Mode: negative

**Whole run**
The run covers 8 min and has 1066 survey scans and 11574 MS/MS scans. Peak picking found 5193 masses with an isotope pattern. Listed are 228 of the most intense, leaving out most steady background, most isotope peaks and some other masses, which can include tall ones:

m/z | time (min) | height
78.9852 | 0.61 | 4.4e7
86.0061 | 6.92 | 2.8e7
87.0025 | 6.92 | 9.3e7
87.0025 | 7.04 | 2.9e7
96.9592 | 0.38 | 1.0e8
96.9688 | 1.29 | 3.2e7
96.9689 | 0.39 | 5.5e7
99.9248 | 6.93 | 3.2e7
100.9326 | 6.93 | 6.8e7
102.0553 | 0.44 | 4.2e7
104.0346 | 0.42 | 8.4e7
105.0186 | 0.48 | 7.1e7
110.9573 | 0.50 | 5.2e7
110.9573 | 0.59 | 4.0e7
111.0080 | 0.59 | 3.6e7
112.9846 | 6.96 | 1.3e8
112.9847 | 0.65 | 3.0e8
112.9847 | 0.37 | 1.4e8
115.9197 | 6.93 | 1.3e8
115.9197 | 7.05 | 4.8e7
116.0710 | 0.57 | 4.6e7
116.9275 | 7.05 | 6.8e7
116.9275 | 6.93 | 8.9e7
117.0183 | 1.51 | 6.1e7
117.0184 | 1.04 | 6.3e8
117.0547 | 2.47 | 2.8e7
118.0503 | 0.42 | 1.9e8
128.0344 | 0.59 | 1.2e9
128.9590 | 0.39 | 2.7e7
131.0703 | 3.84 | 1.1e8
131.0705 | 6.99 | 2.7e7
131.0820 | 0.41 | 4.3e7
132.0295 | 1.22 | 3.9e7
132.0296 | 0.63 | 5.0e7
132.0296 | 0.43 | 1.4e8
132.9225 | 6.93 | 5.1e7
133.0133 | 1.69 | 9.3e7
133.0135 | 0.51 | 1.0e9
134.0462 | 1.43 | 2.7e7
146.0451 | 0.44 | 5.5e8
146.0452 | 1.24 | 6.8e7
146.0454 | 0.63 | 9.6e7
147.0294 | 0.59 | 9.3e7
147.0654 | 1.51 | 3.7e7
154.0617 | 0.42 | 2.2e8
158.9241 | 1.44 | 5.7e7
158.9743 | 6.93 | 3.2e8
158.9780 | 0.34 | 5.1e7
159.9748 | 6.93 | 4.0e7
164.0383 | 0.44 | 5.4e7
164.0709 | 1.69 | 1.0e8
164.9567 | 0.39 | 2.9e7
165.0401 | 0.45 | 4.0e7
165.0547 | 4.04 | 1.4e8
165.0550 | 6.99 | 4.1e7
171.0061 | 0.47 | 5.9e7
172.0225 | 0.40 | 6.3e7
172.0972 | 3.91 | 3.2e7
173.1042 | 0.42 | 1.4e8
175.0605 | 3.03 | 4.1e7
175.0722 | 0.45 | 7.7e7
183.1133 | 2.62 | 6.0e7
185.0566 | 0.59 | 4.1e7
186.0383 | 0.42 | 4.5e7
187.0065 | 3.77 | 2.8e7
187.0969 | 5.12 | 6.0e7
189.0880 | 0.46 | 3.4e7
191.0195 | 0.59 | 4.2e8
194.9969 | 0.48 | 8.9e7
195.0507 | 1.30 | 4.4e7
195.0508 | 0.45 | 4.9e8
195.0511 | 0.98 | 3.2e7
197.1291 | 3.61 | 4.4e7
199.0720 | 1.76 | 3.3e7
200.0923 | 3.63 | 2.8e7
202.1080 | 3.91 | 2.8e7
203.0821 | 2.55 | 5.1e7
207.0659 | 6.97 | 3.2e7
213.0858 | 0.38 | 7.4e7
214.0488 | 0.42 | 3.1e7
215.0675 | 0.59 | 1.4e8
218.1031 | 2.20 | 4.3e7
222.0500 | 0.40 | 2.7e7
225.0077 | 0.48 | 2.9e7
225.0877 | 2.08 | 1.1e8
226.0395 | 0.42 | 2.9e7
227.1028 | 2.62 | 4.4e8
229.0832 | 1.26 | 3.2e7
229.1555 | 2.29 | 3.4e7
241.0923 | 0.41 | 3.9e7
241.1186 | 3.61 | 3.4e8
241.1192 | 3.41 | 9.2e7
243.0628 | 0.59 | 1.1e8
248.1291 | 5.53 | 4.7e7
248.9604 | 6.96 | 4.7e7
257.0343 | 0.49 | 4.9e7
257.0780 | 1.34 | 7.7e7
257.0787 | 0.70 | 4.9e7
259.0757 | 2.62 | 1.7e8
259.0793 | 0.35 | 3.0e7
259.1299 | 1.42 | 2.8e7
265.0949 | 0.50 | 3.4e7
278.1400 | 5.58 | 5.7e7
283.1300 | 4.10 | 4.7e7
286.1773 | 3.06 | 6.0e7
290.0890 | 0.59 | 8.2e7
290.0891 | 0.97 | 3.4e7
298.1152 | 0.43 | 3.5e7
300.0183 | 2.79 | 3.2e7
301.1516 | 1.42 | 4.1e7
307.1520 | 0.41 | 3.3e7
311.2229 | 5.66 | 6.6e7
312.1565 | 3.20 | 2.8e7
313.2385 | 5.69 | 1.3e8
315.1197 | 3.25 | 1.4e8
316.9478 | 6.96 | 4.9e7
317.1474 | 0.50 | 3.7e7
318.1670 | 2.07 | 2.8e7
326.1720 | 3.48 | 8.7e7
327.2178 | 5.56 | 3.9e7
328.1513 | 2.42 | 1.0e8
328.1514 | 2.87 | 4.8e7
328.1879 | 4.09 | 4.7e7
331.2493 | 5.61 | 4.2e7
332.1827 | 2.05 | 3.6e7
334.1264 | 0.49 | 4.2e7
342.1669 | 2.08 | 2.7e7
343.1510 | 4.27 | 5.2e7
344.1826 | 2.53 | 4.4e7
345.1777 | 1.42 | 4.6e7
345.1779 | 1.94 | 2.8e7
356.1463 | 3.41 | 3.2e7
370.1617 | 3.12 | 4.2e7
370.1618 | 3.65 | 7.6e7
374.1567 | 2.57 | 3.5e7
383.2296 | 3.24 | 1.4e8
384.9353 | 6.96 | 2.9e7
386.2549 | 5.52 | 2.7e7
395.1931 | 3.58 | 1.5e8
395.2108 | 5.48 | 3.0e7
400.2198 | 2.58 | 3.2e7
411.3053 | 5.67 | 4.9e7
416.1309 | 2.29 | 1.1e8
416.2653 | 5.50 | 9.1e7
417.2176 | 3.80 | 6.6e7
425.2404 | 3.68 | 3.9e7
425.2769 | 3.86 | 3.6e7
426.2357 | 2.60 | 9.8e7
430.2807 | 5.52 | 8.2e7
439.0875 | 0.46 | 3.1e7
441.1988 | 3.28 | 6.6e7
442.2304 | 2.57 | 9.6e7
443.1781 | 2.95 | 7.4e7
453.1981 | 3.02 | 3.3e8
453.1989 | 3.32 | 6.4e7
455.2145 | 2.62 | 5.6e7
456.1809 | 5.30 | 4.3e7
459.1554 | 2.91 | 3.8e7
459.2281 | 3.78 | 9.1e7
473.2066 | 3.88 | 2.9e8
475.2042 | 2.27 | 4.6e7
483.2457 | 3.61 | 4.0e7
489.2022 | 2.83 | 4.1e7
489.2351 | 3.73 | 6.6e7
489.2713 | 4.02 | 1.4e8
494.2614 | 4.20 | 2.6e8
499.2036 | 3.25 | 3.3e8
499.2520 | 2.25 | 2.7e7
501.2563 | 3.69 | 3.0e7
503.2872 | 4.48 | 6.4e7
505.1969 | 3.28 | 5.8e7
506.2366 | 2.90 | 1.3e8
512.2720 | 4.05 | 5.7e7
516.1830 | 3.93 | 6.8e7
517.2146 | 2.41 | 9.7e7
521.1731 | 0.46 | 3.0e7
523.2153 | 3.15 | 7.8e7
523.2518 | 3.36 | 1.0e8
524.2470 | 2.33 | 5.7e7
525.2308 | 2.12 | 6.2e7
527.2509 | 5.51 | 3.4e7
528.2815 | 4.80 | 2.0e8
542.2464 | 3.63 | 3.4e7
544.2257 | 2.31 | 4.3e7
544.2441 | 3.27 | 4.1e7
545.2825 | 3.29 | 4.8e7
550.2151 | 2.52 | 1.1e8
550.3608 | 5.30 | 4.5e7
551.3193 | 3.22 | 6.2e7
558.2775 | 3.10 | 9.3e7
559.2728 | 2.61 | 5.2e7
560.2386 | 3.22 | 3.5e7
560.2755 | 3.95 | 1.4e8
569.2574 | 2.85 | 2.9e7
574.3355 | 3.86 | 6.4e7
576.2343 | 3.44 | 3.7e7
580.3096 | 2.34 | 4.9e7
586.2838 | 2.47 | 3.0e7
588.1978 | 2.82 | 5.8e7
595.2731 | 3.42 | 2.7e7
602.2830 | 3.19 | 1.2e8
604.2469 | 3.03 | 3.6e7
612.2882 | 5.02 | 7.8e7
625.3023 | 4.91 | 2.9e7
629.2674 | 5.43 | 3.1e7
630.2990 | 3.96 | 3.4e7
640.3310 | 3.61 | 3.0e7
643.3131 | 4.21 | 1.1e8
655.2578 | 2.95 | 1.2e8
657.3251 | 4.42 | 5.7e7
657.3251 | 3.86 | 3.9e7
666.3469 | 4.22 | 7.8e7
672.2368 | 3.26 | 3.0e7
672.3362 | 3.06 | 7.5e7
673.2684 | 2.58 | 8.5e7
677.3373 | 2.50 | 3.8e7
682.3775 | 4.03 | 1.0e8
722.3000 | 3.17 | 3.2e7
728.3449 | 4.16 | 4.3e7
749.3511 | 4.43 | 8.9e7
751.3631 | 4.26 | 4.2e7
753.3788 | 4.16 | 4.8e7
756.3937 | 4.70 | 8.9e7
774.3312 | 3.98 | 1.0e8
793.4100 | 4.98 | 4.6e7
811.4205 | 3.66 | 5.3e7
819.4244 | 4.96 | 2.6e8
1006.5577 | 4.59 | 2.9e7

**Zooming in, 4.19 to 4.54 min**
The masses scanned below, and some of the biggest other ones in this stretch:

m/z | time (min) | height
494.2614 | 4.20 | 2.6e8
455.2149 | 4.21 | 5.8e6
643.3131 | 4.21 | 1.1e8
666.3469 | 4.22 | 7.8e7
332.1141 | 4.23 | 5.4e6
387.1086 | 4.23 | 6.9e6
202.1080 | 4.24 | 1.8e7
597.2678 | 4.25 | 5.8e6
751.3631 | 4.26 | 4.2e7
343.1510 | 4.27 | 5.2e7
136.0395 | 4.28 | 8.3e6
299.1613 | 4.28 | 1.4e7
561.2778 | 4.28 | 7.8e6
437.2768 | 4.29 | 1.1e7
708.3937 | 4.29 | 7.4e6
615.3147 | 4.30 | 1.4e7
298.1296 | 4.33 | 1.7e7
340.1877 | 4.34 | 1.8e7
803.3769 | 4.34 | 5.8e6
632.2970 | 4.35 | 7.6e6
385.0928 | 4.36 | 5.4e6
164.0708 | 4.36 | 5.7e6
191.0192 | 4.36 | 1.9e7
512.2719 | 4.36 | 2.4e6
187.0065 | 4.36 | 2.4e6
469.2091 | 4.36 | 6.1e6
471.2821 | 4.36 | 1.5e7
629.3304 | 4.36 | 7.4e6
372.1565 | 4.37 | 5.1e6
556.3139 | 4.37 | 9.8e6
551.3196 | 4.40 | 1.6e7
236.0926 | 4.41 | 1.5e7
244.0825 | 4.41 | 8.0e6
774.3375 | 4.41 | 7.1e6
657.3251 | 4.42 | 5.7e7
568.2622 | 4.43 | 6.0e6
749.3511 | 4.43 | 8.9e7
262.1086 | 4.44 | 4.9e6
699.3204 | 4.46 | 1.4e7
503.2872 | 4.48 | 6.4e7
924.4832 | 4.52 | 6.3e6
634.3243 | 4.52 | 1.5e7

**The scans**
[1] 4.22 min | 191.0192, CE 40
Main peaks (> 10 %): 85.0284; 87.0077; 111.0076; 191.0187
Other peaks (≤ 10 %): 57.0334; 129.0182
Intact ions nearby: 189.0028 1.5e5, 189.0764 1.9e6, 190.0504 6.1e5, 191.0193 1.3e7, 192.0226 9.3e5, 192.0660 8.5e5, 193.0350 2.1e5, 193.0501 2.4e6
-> Level 2: Citric acid | C6H8O7 | [M-H]- | O=C(O)CC(O)(CC(=O)O)C(=O)O.
Assigned peaks:
191.0187 C6H7O7- precursor
129.0182 C5H5O4- (loss of CH2O3)
111.0076 C5H3O3- (loss of CH4O4)
87.0077 C3H3O3- (loss of C3H4O4)
85.0284 C4H5O2- (loss of C2H2O5)
57.0334 C3H5O- (loss of C3H2O6)

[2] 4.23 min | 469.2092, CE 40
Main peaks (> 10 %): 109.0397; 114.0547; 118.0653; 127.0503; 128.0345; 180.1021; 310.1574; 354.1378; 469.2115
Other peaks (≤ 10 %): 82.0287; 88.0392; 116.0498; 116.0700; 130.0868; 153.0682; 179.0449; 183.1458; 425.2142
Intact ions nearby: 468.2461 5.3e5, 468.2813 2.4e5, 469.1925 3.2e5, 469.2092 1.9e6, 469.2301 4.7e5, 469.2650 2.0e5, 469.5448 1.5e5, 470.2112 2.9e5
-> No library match. No confident formula. By mass alone: 128.0345 C5H6NO3-, 118.0653 C8H8N-, 116.0700 C5H10NO2-, 116.0498 C8H6N-, 88.0392 C3H6NO2-.

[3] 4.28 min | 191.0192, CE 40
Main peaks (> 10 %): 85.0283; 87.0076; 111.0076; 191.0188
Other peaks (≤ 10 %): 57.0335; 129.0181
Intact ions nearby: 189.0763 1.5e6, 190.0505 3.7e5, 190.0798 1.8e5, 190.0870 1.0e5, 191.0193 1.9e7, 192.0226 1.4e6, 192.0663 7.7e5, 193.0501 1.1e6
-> C6H8O7, seen as [M-H]-. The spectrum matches Citric acid, O=C(O)CC(O)(CC(=O)O)C(=O)O (MSI level 2).
Assigned peaks:
191.0188 C6H7O7- precursor
129.0181 C5H5O4- (loss of CH2O3)
111.0076 C5H3O3- (loss of CH4O4)
87.0076 C3H3O3- (loss of C3H4O4)
85.0283 C4H5O2- (loss of C2H2O5)
57.0335 C3H5O- (loss of C3H2O6)

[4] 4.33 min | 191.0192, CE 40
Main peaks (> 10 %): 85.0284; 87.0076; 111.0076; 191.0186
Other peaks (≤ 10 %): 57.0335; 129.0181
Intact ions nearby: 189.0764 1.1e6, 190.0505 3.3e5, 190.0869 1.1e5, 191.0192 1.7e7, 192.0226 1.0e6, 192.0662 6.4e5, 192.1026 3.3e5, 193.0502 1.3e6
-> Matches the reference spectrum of Citric acid. Formula C6H8O7, ion [M-H]-, structure O=C(O)CC(O)(CC(=O)O)C(=O)O.
Assigned peaks:
191.0186 C6H7O7- precursor
129.0181 C5H5O4- (loss of CH2O3)
111.0076 C5H3O3- (loss of CH4O4)
87.0076 C3H3O3- (loss of C3H4O4)
85.0284 C4H5O2- (loss of C2H2O5)
57.0335 C3H5O- (loss of C3H2O6)

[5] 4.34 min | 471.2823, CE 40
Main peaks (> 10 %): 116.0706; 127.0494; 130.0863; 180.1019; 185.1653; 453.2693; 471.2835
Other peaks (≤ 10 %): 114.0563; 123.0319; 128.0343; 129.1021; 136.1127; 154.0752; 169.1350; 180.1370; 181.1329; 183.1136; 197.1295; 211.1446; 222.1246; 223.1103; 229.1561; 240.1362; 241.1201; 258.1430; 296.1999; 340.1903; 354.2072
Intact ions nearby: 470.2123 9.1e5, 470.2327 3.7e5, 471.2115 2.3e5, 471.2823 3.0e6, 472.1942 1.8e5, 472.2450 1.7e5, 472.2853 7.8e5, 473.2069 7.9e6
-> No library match. Ranked ion formulas (unconfirmed): C22H39N4O7- 0.55; C27H39N2O5- 0.14. If C22H39N4O7-: fragments: 453.2693 C22H37N4O6-, 340.1903 C21H26NO3-, 296.1999 C20H26NO-, 241.1201 C16H17O2-, 240.1362 C16H18NO-, 223.1103 C16H15O-, 197.1295 C10H17N2O2-, 185.1653 C10H21N2O-, 183.1136 C9H15N2O2-, 181.1329 C10H17N2O-, 180.1370 C11H18NO-, 180.1019 C10H14NO2-, 136.1127 C9H14N-, 130.0863 C6H12NO2-, 129.1021 C6H13N2O-, 128.0343 C5H6NO3-, 127.0494 C5H7N2O2-, 116.0706 C5H10NO2-, 114.0563 C5H8NO2-. Neutral losses: H2O to 453.2693.

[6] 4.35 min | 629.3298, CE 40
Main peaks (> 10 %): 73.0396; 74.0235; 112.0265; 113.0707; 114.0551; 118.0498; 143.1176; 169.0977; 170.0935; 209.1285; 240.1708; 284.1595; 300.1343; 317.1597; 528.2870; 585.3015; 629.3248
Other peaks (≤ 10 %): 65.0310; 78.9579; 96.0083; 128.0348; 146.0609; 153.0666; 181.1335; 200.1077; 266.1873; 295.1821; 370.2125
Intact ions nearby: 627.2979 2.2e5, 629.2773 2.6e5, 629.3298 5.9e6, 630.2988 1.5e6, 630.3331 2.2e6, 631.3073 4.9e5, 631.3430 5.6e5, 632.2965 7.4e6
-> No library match. Ranked ion formulas (unconfirmed): C29H50N4O9P- 0.09. By mass alone: 118.0498 C4H8NO3-, 114.0551 C5H8NO2-, 74.0235 C2H4NO2-, 73.0396 C2H5N2O-.

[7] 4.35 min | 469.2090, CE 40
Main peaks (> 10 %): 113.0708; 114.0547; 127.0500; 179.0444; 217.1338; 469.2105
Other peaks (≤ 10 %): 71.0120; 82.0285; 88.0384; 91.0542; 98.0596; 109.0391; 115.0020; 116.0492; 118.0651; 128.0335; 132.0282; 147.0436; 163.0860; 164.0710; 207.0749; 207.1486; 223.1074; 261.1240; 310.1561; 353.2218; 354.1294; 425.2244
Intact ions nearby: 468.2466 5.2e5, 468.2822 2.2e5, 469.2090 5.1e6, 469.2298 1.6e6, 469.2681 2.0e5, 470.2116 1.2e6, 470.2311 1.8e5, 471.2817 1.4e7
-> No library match. Ranked ion formulas (unconfirmed): C24H29N4O6- 0.12. By mass alone: 118.0651 C8H8N-, 116.0492 C8H6N-, 115.0020 C4H3O4-, 113.0708 C5H9N2O-, 88.0384 C3H6NO2-, 71.0120 C3H3O2-.

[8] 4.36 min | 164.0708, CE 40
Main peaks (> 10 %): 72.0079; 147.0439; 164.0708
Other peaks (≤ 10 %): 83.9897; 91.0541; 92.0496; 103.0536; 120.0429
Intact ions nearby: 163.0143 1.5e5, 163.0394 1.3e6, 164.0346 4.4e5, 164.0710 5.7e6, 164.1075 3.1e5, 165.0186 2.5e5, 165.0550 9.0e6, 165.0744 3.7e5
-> Composition C9H10NO2-; not identified further. (p = 1.00). Likely class: Carboxylic acids and derivatives. Possibly formed in the source.
Assigned peaks:
164.0708 C9H10NO2- precursor
147.0439 C9H7O2- (loss of NH3)
103.0536 C8H7- (loss of CH3NO2)
91.0541 C7H7- (loss of C2H3NO2)
72.0079 C2H2NO2- (loss of C7H8)

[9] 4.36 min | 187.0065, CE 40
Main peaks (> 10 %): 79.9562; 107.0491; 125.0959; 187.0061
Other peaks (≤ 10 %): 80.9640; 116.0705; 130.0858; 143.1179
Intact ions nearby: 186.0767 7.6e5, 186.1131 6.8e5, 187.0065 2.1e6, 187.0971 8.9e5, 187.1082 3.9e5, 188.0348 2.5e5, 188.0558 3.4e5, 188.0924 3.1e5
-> Likely formula C7H8O4S ([M-H]-, ion C7H7O4S-). (p = 0.98). Likely class: Organic sulfuric acids and derivatives.
Ranked candidates for C7H8O4S [M-H]-:
0.10 o-cresol sulfate, Cc1ccccc1OS(=O)(=O)O
0.09 p-Cresol sulfate, Cc1ccc(OS(=O)(=O)O)cc1
0.04 (3-methylphenyl) hydrogen sulfate, Cc1cccc(OS(=O)(=O)O)c1
0.77 something else
Assigned peaks:
187.0061 C7H7O4S- precursor
107.0491 C7H7O- (loss of SO3)
80.9640 HO3S- (loss of C7H6O)

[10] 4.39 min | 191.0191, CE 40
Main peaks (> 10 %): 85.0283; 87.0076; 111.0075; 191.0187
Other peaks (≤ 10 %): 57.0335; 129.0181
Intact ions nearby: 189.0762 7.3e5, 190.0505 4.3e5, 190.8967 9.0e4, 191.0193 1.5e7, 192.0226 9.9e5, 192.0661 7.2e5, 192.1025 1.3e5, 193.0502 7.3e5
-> Putatively Citric acid (C6H8O7, [M-H]-): O=C(O)CC(O)(CC(=O)O)C(=O)O.
Assigned peaks:
191.0187 C6H7O7- precursor
129.0181 C5H5O4- (loss of CH2O3)
111.0075 C5H3O3- (loss of CH4O4)
87.0076 C3H3O3- (loss of C3H4O4)
85.0283 C4H5O2- (loss of C2H2O5)
57.0335 C3H5O- (loss of C3H2O6)

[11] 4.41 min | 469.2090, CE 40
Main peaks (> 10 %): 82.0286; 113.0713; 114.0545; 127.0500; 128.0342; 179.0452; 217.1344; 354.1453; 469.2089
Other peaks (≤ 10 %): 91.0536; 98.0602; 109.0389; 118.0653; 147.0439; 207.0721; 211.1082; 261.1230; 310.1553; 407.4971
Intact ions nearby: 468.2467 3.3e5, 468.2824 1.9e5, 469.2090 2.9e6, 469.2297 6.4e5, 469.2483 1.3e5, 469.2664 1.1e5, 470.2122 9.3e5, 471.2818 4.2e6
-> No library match. Ranked ion formulas (unconfirmed): C24H29N4O6- 0.17. By mass alone: 128.0342 C5H6NO3-, 118.0653 C8H8N-, 113.0713 C5H9N2O-.

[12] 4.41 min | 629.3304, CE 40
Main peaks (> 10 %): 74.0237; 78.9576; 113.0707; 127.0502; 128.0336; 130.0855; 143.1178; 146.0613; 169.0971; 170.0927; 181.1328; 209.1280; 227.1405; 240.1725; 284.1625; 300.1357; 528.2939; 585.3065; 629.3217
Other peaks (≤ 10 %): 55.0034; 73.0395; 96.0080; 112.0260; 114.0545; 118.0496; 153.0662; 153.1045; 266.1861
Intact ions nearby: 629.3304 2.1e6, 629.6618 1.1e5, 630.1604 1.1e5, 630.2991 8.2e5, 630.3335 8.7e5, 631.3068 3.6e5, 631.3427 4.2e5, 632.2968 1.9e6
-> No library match. Ranked ion formulas (unconfirmed): C29H50N4O9P- 0.08. By mass alone: 118.0496 C4H8NO3-, 113.0707 C5H9N2O-, 96.0080 C4H2NO2-, 74.0237 C2H4NO2-, 73.0395 C2H5N2O-.

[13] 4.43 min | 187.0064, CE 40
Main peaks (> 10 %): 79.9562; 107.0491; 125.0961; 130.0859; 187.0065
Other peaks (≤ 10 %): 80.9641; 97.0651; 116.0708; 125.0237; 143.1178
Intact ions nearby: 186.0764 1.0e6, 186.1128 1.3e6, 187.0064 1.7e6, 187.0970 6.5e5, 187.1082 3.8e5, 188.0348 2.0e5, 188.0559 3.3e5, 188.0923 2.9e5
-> Likely formula C7H8O4S ([M-H]-, ion C7H7O4S-). (p = 0.97). Likely class: Organic sulfuric acids and derivatives.
Ranked candidates for C7H8O4S [M-H]-:
0.10 o-cresol sulfate, Cc1ccccc1OS(=O)(=O)O
0.09 p-Cresol sulfate, Cc1ccc(OS(=O)(=O)O)cc1
0.04 (3-methylphenyl) hydrogen sulfate, Cc1cccc(OS(=O)(=O)O)c1
0.77 something else
Assigned peaks:
187.0065 C7H7O4S- precursor
125.0237 C6H5O3- (loss of CH2OS)
107.0491 C7H7O- (loss of SO3)
80.9641 HO3S- (loss of C7H6O)

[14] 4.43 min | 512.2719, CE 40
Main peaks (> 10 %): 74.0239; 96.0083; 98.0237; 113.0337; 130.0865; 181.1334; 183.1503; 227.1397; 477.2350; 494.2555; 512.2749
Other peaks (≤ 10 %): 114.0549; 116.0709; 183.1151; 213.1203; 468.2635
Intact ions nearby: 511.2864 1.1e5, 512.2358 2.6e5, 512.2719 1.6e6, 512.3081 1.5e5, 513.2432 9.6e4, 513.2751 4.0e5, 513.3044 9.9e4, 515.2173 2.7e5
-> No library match. Ranked ion formulas (unconfirmed): C23H38N5O8- 0.17. Neutral losses: H2O to 494.2555. By mass alone: 116.0709 C5H10NO2-, 114.0549 C5H8NO2-, 113.0337 C4H5N2O2-, 98.0237 C4H4NO2-, 96.0083 C4H2NO2-, 74.0239 C2H4NO2-.

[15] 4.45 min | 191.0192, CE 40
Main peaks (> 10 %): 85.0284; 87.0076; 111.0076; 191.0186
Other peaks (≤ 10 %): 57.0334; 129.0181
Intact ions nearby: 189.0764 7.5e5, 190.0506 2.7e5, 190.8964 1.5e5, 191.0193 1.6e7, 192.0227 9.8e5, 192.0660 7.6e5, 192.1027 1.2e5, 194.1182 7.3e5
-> Citric acid, C6H8O7, [M-H]-, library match (level 2). SMILES O=C(O)CC(O)(CC(=O)O)C(=O)O. Class: Carboxylic acids and derivatives.
Assigned peaks:
191.0186 C6H7O7- precursor
129.0181 C5H5O4- (loss of CH2O3)
111.0076 C5H3O3- (loss of CH4O4)
87.0076 C3H3O3- (loss of C3H4O4)
85.0284 C4H5O2- (loss of C2H2O5)
57.0334 C3H5O- (loss of C3H2O6)

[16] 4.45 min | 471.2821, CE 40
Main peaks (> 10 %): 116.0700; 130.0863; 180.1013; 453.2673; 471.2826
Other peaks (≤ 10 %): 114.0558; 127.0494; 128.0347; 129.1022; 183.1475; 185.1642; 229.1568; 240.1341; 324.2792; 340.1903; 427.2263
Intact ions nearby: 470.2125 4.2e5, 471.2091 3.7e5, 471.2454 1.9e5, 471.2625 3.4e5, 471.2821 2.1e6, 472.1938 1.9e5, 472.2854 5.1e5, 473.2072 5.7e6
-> Composition C22H39N4O7-; not identified further. (p = 1.00).
Assigned peaks:
471.2826 C22H39N4O7- precursor
453.2673 C22H37N4O6- (loss of H2O)
340.1903 C21H26NO3-
240.1341 C11H18N3O3-
229.1568 C16H21O-
185.1642 C10H21N2O-
183.1475 C10H19N2O-
180.1013 C10H14NO2-
130.0863 C6H12NO2-
129.1022 C6H13N2O-
128.0347 C5H6NO3-
127.0494 C5H7N2O2-
116.0700 C5H10NO2-
114.0558 C5H8NO2-

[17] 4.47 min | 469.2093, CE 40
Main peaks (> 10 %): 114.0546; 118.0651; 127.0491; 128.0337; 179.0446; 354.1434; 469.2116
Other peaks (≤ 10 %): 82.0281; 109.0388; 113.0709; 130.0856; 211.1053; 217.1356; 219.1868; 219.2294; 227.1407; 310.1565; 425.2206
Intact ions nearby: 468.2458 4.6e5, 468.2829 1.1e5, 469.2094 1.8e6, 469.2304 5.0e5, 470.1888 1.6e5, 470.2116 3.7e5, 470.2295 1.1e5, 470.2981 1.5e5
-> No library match. No confident formula. By mass alone: 118.0651 C8H8N-, 113.0709 C5H9N2O-.

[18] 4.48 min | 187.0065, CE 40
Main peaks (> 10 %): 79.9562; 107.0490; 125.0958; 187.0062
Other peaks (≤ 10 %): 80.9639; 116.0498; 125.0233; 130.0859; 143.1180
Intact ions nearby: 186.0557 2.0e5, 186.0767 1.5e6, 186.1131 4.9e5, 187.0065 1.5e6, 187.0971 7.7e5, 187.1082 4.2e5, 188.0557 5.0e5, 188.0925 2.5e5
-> Likely formula C7H8O4S ([M-H]-, ion C7H7O4S-). (p = 0.97). Likely class: Organic sulfuric acids and derivatives.
Ranked candidates for C7H8O4S [M-H]-:
0.10 o-cresol sulfate, Cc1ccccc1OS(=O)(=O)O
0.09 p-Cresol sulfate, Cc1ccc(OS(=O)(=O)O)cc1
0.04 (3-methylphenyl) hydrogen sulfate, Cc1cccc(OS(=O)(=O)O)c1
0.77 something else
Assigned peaks:
187.0062 C7H7O4S- precursor
125.0233 C6H5O3- (loss of CH2OS)
107.0490 C7H7O- (loss of SO3)
80.9639 HO3S- (loss of C7H6O)

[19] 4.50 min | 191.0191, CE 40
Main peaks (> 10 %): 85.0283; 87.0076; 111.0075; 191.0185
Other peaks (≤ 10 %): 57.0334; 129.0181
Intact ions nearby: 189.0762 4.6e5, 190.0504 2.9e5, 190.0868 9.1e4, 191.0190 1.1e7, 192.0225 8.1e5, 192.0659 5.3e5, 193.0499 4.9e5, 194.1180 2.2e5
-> Neutral formula C6H8O7 ([M-H]-); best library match Citric acid, SMILES O=C(O)CC(O)(CC(=O)O)C(=O)O.
Assigned peaks:
191.0185 C6H7O7- precursor
129.0181 C5H5O4- (loss of CH2O3)
111.0075 C5H3O3- (loss of CH4O4)
87.0076 C3H3O3- (loss of C3H4O4)
85.0283 C4H5O2- (loss of C2H2O5)
57.0334 C3H5O- (loss of C3H2O6)

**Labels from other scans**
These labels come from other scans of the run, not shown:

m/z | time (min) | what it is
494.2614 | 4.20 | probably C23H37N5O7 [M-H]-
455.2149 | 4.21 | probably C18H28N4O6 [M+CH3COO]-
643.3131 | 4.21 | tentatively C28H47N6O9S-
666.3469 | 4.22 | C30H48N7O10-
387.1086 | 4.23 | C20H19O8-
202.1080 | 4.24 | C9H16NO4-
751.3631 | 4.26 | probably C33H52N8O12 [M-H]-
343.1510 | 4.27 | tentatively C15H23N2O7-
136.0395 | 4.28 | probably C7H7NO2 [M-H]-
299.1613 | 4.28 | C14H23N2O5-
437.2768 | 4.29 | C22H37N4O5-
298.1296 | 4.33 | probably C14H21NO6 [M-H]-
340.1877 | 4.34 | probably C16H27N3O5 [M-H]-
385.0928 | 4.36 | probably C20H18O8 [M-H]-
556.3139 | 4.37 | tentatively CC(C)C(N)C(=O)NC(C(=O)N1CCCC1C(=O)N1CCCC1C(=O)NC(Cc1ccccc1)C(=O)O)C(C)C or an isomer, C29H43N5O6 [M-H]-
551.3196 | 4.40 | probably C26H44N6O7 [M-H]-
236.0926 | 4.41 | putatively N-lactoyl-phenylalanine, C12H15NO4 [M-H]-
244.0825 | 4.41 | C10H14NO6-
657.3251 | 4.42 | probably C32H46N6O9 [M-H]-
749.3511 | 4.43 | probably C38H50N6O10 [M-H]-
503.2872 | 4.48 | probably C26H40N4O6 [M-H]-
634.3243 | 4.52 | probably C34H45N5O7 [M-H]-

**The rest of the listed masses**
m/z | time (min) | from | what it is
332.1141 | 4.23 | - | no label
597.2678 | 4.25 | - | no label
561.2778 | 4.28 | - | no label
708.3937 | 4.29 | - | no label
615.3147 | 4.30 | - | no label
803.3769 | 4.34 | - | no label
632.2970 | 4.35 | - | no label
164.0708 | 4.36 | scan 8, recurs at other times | C9H10NO2- (perhaps background, or a peak's tail)
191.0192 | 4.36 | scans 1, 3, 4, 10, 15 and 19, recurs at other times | putatively Citric acid, C6H8O7 [M-H]- (perhaps background, or a peak's tail)
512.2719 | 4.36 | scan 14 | no label
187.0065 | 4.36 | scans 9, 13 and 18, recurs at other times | probably C7H8O4S [M-H]- (perhaps background, or a peak's tail)
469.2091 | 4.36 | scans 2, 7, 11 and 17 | no label
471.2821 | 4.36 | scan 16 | C22H39N4O7-
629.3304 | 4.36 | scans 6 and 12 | no label
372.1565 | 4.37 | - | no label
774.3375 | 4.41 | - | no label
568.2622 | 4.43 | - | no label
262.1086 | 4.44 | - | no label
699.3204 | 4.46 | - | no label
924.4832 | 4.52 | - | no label